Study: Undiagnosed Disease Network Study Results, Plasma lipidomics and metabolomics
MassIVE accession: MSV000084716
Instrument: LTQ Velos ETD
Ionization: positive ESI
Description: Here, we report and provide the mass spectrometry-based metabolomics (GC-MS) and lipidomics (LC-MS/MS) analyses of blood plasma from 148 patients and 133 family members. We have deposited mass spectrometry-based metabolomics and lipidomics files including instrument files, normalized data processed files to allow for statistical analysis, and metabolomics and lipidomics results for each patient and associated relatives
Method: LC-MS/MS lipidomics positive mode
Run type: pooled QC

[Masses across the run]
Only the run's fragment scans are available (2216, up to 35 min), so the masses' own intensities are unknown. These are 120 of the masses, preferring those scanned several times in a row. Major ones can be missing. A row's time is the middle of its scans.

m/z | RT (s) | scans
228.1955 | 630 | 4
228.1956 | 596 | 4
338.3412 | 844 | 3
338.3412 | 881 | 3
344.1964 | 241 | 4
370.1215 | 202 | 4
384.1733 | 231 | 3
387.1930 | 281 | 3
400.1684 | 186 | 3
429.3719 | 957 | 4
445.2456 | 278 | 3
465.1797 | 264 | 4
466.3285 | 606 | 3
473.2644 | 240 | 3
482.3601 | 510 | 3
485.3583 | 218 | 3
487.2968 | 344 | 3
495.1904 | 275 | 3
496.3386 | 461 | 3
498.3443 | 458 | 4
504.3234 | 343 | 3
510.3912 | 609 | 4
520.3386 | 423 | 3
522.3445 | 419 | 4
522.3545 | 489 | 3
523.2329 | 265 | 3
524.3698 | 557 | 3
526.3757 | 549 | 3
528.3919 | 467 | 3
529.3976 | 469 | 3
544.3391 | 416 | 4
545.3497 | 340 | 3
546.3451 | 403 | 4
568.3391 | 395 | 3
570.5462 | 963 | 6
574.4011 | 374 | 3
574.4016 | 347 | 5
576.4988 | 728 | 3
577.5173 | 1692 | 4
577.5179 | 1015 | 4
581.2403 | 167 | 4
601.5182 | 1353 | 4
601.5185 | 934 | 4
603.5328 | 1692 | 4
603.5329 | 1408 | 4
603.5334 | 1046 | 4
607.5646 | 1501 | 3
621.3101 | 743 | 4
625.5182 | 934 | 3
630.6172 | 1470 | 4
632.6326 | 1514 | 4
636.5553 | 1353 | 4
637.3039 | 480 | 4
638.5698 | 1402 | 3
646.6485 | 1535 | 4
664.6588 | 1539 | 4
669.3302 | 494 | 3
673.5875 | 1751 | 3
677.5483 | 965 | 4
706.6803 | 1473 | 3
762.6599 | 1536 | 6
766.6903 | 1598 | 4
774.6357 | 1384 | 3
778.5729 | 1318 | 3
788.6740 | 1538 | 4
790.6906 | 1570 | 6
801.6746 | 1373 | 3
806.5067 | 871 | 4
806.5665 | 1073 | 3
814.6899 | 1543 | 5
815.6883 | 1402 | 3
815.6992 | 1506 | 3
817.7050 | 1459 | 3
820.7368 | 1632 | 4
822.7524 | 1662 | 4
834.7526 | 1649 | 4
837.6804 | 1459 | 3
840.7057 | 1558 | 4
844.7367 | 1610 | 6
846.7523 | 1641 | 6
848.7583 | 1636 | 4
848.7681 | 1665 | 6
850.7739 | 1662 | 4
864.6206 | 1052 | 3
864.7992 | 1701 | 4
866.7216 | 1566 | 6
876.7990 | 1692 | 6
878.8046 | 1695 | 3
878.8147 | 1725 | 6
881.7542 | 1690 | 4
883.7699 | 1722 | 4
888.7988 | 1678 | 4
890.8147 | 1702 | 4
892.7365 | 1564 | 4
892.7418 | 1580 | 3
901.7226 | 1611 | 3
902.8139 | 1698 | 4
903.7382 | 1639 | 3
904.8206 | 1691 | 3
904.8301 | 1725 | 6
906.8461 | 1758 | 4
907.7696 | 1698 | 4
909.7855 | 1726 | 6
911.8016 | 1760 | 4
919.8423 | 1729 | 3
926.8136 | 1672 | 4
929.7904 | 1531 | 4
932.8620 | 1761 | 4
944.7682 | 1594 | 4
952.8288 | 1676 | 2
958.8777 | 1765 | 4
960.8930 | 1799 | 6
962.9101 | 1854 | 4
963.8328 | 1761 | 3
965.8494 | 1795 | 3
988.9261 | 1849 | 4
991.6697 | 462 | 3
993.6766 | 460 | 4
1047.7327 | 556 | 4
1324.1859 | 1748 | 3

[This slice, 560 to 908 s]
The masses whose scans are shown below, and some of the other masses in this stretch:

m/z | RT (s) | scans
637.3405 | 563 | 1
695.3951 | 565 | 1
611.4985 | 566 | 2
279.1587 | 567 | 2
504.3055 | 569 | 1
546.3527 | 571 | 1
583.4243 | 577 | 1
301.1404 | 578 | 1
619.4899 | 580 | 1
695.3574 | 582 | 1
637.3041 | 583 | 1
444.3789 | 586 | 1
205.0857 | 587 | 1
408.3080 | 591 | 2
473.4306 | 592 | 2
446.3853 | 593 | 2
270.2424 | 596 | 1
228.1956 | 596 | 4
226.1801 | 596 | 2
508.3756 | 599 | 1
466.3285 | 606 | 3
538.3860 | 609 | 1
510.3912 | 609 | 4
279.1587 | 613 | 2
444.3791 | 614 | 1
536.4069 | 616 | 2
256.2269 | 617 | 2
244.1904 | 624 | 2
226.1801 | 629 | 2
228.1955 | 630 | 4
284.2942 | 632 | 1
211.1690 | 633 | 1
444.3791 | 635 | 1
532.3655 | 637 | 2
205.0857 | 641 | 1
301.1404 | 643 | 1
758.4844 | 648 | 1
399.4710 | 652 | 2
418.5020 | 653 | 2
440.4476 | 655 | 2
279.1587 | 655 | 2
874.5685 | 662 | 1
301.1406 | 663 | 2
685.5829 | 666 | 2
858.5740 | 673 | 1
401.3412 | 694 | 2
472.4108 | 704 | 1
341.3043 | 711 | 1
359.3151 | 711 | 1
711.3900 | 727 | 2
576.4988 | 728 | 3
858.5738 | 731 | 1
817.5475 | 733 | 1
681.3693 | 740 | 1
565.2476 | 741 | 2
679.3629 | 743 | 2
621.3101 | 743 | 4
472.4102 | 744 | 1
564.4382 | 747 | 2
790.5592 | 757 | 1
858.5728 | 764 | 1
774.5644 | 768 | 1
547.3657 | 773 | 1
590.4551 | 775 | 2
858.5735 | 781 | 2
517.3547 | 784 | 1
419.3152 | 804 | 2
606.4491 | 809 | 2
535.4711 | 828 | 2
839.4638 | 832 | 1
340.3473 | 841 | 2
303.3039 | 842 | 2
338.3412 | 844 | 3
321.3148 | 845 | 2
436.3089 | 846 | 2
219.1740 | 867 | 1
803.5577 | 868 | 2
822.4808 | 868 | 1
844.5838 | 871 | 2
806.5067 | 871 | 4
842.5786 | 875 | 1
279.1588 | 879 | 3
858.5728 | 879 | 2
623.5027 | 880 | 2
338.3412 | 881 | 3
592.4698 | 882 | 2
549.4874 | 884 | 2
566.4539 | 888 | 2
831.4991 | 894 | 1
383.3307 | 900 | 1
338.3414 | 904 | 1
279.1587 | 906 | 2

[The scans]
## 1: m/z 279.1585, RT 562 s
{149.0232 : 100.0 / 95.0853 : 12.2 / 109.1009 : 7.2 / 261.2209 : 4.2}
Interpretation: [M+H]+ of C16H22O4; a weak lead is Dibutyl phthalate, CCCCOC(=O)c1ccccc1C(=O)OCCCC or something close to it. Likely class: Benzene and substituted derivatives.
Annotated peaks:
95.0853: C7H11+ (C9H12O4 lost)
109.1009: C8H13+ (C8H10O4 lost)
149.0232: C8H5O3+ (C8H18O lost)

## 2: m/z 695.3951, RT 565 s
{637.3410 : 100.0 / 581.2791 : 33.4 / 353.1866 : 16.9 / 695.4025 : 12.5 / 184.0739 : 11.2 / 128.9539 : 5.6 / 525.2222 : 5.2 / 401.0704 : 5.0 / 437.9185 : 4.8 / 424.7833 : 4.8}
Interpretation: Candidate ion formulas, none certain: C32H59N2O14+, score 0.18.

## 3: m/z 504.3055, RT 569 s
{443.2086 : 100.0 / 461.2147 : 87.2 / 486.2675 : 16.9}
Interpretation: Ion formula probably C23H48NNaO7P+. A better scan would help confirm this. Some main peaks are unassigned, so the spectrum may be mixed.

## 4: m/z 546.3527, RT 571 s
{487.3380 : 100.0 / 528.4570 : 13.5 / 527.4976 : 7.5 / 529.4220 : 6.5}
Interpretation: Tentatively the lipid LPC 18:0 (C26H54NO7P, [M+Na]+). A better scan would help confirm this.

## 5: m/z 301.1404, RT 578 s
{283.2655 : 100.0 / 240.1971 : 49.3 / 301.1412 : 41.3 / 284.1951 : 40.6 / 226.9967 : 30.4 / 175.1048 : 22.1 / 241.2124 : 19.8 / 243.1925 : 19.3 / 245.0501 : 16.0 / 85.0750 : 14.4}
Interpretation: Ion formula C16H22NaO4+; adduct and structure open. Another ion of the same compound would help confirm this. Some main peaks are unassigned, so the spectrum may be mixed.

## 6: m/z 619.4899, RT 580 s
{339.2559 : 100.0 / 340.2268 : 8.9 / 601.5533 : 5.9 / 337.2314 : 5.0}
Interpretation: Ion formula probably C36H68NaO6+. A better scan would help confirm this.

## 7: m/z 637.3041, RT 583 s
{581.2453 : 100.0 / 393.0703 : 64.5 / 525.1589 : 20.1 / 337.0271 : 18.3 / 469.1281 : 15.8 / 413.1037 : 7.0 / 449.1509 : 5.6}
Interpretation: Ion formula probably C33H51O8P2+. A better scan would help confirm this.

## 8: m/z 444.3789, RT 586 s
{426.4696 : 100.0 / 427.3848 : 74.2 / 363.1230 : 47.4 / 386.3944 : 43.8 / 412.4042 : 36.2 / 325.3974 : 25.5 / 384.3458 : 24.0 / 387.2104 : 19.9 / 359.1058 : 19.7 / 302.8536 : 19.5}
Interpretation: Reads as siloxane background ion. A better scan would help confirm this.

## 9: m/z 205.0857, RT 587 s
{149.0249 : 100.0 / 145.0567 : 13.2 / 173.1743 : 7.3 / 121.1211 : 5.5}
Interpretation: Ion formula probably C12H13O3+. Some main peaks are unassigned, so the spectrum may be mixed.

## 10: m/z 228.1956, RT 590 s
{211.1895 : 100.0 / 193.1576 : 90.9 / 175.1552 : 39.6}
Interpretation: Ion formula C13H26NO2+; adduct and structure open. A better scan would help confirm this.

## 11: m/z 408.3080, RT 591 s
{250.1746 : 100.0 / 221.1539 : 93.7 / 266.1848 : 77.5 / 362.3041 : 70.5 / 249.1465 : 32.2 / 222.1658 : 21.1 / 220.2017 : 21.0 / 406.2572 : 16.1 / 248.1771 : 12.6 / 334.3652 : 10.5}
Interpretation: Ion formula probably C22H43NNaO4+. Another ion of the same compound would help confirm this.

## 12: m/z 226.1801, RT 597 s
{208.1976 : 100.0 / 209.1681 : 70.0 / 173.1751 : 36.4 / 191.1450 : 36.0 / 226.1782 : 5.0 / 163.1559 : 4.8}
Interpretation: Ion formula C13H24NO2+; adduct and structure open. A better scan would help confirm this. Some main peaks are unassigned, so the spectrum may be mixed.

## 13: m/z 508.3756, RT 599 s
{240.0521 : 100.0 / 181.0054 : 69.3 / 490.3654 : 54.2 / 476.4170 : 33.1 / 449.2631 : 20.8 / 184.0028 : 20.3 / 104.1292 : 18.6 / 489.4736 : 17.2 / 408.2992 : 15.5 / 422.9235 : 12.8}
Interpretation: Ion formula probably C26H55NO6P+.

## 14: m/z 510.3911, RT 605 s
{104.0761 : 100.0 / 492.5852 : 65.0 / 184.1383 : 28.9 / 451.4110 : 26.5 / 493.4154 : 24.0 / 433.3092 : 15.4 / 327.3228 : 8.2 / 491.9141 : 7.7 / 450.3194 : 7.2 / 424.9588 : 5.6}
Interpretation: Ion formula probably C26H57NO6P+. A better scan would help confirm this.

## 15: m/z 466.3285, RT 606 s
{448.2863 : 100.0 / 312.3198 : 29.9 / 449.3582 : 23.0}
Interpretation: Ion formula C23H49NO6P+; adduct and structure open. A better scan would help confirm this. Some main peaks are unassigned, so the spectrum may be mixed.

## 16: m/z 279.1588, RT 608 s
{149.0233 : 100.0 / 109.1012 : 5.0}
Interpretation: Ion C16H23O4+, likely [M+H]+ of C16H22O4; structure open. Likely class: Benzene and substituted derivatives.
Annotated peaks:
109.1012: C8H13+ (C8H10O4 lost)
149.0233: C8H5O3+ (C8H18O lost)

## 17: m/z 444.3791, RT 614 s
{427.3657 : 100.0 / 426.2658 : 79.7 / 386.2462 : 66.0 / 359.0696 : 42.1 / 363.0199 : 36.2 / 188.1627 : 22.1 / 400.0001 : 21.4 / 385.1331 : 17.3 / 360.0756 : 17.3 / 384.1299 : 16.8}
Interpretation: Reads as siloxane background ion. A better scan would help confirm this.

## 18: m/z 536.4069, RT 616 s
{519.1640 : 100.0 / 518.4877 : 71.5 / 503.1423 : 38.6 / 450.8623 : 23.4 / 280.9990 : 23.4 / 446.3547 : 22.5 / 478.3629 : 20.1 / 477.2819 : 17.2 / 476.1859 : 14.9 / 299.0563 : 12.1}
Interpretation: Ion formula C28H59NO6P+; adduct and structure open. A better scan would help confirm this. Some main peaks are unassigned, so the spectrum may be mixed.

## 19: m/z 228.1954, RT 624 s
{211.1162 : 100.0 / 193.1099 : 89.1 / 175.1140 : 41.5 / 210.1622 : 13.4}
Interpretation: Ion formula probably C13H26NO2+. Some main peaks are unassigned, so the spectrum may be mixed.

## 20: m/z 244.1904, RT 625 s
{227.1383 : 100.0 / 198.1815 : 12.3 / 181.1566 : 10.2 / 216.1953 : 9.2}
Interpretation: Ion formula probably C13H26NO3+. A better scan would help confirm this. Some main peaks are unassigned, so the spectrum may be mixed.

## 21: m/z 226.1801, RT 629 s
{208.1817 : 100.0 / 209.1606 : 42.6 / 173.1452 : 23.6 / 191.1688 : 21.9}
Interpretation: Ion formula C13H24NO2+; adduct and structure open. A better scan would help confirm this. Some main peaks are unassigned, so the spectrum may be mixed.

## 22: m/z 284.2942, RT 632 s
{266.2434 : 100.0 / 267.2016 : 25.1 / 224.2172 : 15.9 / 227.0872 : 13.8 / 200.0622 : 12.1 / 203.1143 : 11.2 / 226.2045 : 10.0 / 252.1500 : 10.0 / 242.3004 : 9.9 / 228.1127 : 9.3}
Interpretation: Ion formula probably C18H38NO+.

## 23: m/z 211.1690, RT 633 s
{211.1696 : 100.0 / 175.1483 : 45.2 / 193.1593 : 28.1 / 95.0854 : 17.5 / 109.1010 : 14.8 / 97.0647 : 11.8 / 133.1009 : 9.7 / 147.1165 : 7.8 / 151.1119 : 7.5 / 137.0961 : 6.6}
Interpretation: Ion C13H23O2+, likely [M+H]+ of C13H22O2; structure open.
Annotated peaks:
95.0854: C7H11+ (C6H12O2 lost)
97.0647: C6H9O+ (C7H14O lost)
109.1010: C8H13+ (C5H10O2 lost)
133.1009: C10H13+
137.0961: C9H13O+ (C4H10O lost)
147.1165: C11H15+
151.1119: C10H15O+ (C3H8O lost)
175.1483: C13H19+ (2 H2O lost)
193.1593: C13H21O+ (H2O lost)
211.1696: precursor

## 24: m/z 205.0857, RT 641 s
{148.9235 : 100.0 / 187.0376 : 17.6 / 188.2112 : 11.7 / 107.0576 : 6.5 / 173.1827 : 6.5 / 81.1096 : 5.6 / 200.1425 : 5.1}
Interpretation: Ion formula probably C12H13O3+. A better scan would help confirm this. Some main peaks are unassigned, so the spectrum may be mixed.

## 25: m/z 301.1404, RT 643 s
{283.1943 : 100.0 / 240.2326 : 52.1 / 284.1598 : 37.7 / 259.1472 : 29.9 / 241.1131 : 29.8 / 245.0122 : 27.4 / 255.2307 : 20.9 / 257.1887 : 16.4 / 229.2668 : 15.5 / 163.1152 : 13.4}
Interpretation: Ion formula probably C16H22NaO4+. A better scan would help confirm this. Some main peaks are unassigned, so the spectrum may be mixed.

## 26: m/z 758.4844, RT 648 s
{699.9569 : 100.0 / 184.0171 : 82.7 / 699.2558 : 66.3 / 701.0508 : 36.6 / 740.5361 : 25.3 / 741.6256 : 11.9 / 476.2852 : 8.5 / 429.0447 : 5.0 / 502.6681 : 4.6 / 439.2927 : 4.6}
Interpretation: Ion formula probably C44H64N5O6+. Another ion of the same compound would help confirm this.

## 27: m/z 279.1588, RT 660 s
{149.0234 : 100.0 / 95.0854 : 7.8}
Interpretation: [M+H]+ of C16H22O4; a weak lead is Dibutyl phthalate, CCCCOC(=O)c1ccccc1C(=O)OCCCC or something close to it. Likely class: Benzene and substituted derivatives.
Annotated peaks:
95.0854: C7H11+ (C9H12O4 lost)
149.0234: C8H5O3+ (C8H18O lost)

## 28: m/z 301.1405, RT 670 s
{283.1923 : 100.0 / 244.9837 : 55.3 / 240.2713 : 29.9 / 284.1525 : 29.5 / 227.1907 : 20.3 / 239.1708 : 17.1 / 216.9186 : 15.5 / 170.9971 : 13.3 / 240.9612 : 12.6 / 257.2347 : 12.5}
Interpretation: Ion formula probably C16H22NaO4+. A better scan would help confirm this. Some main peaks are unassigned, so the spectrum may be mixed.

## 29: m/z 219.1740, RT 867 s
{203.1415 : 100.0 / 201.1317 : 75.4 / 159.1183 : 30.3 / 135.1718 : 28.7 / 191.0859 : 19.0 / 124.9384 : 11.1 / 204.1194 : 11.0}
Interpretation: Ion formula probably C15H23O+. A better scan would help confirm this.

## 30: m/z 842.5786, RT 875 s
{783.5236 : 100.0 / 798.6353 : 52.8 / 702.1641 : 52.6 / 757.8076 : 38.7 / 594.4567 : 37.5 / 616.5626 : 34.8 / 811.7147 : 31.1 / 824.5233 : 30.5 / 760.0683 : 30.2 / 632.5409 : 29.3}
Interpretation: Ion formula probably C50H76N5O6+. Another ion of the same compound would help confirm this.

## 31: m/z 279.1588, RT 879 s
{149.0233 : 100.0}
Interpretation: Ion C16H23O4+, likely [M+H]+ of C16H22O4; structure open. Likely class: Benzene and substituted derivatives.
Annotated peaks:
149.0233: C8H5O3+ (C8H18O lost)
Possible structures for C16H22O4 [M+H]+ (probability):
Dibutyl phthalate, CCCCOC(=O)c1ccccc1C(=O)OCCCC, p=0.27
Diisobutyl phthalate, CC(C)COC(=O)c1ccccc1C(=O)OCC(C)C, p=0.07
Octyl hydrogen phthalate, CCCCCCCCOC(=O)c1ccccc1C(=O)O, p=0.06
something else, p=0.60

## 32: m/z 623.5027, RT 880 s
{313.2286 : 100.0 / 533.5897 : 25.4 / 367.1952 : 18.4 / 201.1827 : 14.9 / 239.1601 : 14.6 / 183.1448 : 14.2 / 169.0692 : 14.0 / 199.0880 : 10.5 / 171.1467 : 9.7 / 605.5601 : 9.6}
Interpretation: Ion formula C41H67O4+; adduct and structure open. A better scan would help confirm this. Some main peaks are unassigned, so the spectrum may be mixed.

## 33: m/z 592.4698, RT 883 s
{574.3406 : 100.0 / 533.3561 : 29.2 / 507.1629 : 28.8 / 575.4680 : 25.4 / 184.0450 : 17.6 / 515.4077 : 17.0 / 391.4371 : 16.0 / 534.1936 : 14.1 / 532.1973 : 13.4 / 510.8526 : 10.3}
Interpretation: Ion formula C32H67NO6P+; adduct and structure open. A better scan would help confirm this. Some main peaks are unassigned, so the spectrum may be mixed.

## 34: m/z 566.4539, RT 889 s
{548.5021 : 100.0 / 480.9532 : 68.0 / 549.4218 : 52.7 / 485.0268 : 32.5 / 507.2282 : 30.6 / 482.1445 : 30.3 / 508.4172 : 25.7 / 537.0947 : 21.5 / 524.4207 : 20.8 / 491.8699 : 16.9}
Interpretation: Ion formula C30H65NO6P+; adduct and structure open. A better scan would help confirm this.

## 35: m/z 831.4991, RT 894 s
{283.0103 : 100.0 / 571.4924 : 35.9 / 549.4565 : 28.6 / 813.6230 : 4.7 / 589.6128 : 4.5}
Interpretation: Ion formula probably C41H77NaO13P+. A better scan would help confirm this.

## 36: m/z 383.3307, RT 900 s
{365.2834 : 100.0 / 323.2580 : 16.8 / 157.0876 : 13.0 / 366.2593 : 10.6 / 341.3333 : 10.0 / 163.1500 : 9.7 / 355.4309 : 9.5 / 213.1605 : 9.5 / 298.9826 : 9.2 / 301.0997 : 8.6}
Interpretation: Not annotated.

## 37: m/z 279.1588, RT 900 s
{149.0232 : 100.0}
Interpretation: Ion C16H23O4+, likely [M+H]+ of C16H22O4; structure open. Likely class: Benzene and substituted derivatives.
Annotated peaks:
149.0232: C8H5O3+ (C8H18O lost)

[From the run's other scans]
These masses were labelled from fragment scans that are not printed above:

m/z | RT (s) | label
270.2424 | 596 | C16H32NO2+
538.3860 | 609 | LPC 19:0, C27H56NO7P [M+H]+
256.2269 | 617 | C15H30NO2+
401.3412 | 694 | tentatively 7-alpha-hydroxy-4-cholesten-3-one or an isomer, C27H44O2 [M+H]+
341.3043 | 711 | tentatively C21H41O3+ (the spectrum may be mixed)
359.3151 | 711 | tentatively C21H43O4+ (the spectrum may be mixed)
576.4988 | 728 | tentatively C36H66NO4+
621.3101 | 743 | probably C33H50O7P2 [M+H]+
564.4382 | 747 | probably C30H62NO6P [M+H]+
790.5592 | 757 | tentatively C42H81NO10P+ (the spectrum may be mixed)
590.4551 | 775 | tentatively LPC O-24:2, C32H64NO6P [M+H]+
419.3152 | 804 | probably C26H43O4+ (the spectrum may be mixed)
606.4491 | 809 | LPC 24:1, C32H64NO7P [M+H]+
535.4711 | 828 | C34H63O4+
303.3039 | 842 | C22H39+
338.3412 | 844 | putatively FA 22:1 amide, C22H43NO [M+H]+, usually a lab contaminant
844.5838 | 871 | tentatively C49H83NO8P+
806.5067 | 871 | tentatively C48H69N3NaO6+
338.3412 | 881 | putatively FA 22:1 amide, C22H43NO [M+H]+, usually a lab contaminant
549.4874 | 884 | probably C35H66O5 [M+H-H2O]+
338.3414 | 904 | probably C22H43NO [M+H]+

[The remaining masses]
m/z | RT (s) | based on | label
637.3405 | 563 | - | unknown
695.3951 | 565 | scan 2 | unknown
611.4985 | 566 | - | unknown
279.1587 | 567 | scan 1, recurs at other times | tentatively Dibutyl phthalate or an isomer, C16H22O4 [M+H]+, usually a lab contaminant (perhaps background, or a peak's tail)
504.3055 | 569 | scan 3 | tentatively C23H48NNaO7P+ (the spectrum may be mixed)
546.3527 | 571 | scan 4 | tentatively LPC 18:0, C26H54NO7P [M+Na]+
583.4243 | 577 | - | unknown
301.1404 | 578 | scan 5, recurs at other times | probably C16H22NaO4+ (the spectrum may be mixed) (perhaps background, or a peak's tail)
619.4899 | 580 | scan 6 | tentatively C36H68NaO6+
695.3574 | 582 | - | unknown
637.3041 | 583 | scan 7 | tentatively C33H51O8P2+
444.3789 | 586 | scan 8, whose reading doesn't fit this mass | unknown
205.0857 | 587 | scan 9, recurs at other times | tentatively C12H13O3+ (the spectrum may be mixed) (perhaps background, or a peak's tail)
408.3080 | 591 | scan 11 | tentatively C22H43NNaO4+
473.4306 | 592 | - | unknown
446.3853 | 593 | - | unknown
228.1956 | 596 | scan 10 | probably C13H26NO2+
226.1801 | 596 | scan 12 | probably C13H24NO2+ (the spectrum may be mixed)
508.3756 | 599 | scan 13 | tentatively C26H55NO6P+
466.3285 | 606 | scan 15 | probably C23H49NO6P+ (the spectrum may be mixed)
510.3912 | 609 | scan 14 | tentatively C26H57NO6P+
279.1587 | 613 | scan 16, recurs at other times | probably C16H22O4 [M+H]+ (perhaps background, or a peak's tail)
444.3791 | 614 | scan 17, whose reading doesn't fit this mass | unknown
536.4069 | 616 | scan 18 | probably C28H59NO6P+ (the spectrum may be mixed)
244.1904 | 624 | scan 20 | tentatively C13H26NO3+ (the spectrum may be mixed)
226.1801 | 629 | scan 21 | probably C13H24NO2+ (the spectrum may be mixed)
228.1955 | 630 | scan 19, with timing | probably [M+NH4]+ of the molecule that gives 211.1690 (C13H22O2)
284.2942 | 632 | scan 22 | tentatively C18H38NO+
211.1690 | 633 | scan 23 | probably C13H22O2 [M+H]+
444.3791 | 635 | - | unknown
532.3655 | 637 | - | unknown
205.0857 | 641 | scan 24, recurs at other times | tentatively C12H13O3+ (the spectrum may be mixed) (perhaps background, or a peak's tail)
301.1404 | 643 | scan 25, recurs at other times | tentatively C16H22NaO4+ (the spectrum may be mixed) (perhaps background, or a peak's tail)
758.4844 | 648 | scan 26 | tentatively C44H64N5O6+
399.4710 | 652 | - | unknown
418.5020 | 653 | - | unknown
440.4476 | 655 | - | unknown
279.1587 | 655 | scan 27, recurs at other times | tentatively Dibutyl phthalate or an isomer, C16H22O4 [M+H]+, usually a lab contaminant (perhaps background, or a peak's tail)
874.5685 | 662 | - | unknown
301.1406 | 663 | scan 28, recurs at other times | tentatively C16H22NaO4+ (the spectrum may be mixed) (perhaps background, or a peak's tail)
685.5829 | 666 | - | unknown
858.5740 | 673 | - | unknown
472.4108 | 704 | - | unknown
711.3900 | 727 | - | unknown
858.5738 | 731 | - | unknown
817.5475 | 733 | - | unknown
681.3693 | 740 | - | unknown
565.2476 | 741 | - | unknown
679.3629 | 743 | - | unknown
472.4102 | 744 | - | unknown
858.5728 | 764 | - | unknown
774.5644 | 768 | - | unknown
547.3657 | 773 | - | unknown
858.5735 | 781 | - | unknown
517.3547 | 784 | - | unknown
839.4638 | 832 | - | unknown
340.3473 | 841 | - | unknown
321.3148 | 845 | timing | probably [M+H-NH3]+ of the molecule that gives 338.3412 (putatively FA 22:1 amide), usually a lab contaminant
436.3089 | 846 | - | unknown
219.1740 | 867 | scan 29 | tentatively C15H23O+
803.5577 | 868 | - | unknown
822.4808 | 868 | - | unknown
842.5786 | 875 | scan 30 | tentatively C50H76N5O6+
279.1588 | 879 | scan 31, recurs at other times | probably C16H22O4 [M+H]+ (perhaps background, or a peak's tail)
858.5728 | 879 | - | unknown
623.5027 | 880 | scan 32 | probably C41H67O4+ (the spectrum may be mixed)
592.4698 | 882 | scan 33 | probably C32H67NO6P+ (the spectrum may be mixed)
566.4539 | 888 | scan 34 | probably C30H65NO6P+
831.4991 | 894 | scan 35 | tentatively C41H77NaO13P+
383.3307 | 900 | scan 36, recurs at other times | unknown (perhaps background, or a peak's tail)
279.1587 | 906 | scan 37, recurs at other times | probably C16H22O4 [M+H]+ (perhaps background, or a peak's tail)

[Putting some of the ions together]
- At 633 s, 2 masses probably come from one molecule, C13H22O2: 211.1690 [M+H]+ and 228.1955 [M+NH4]+.
- At 844 s, 2 masses probably come from one molecule, putatively FA 22:1 amide (C22H43NO), usually a lab contaminant: 338.3412 [M+H]+ and 321.3148 [M+H-NH3]+.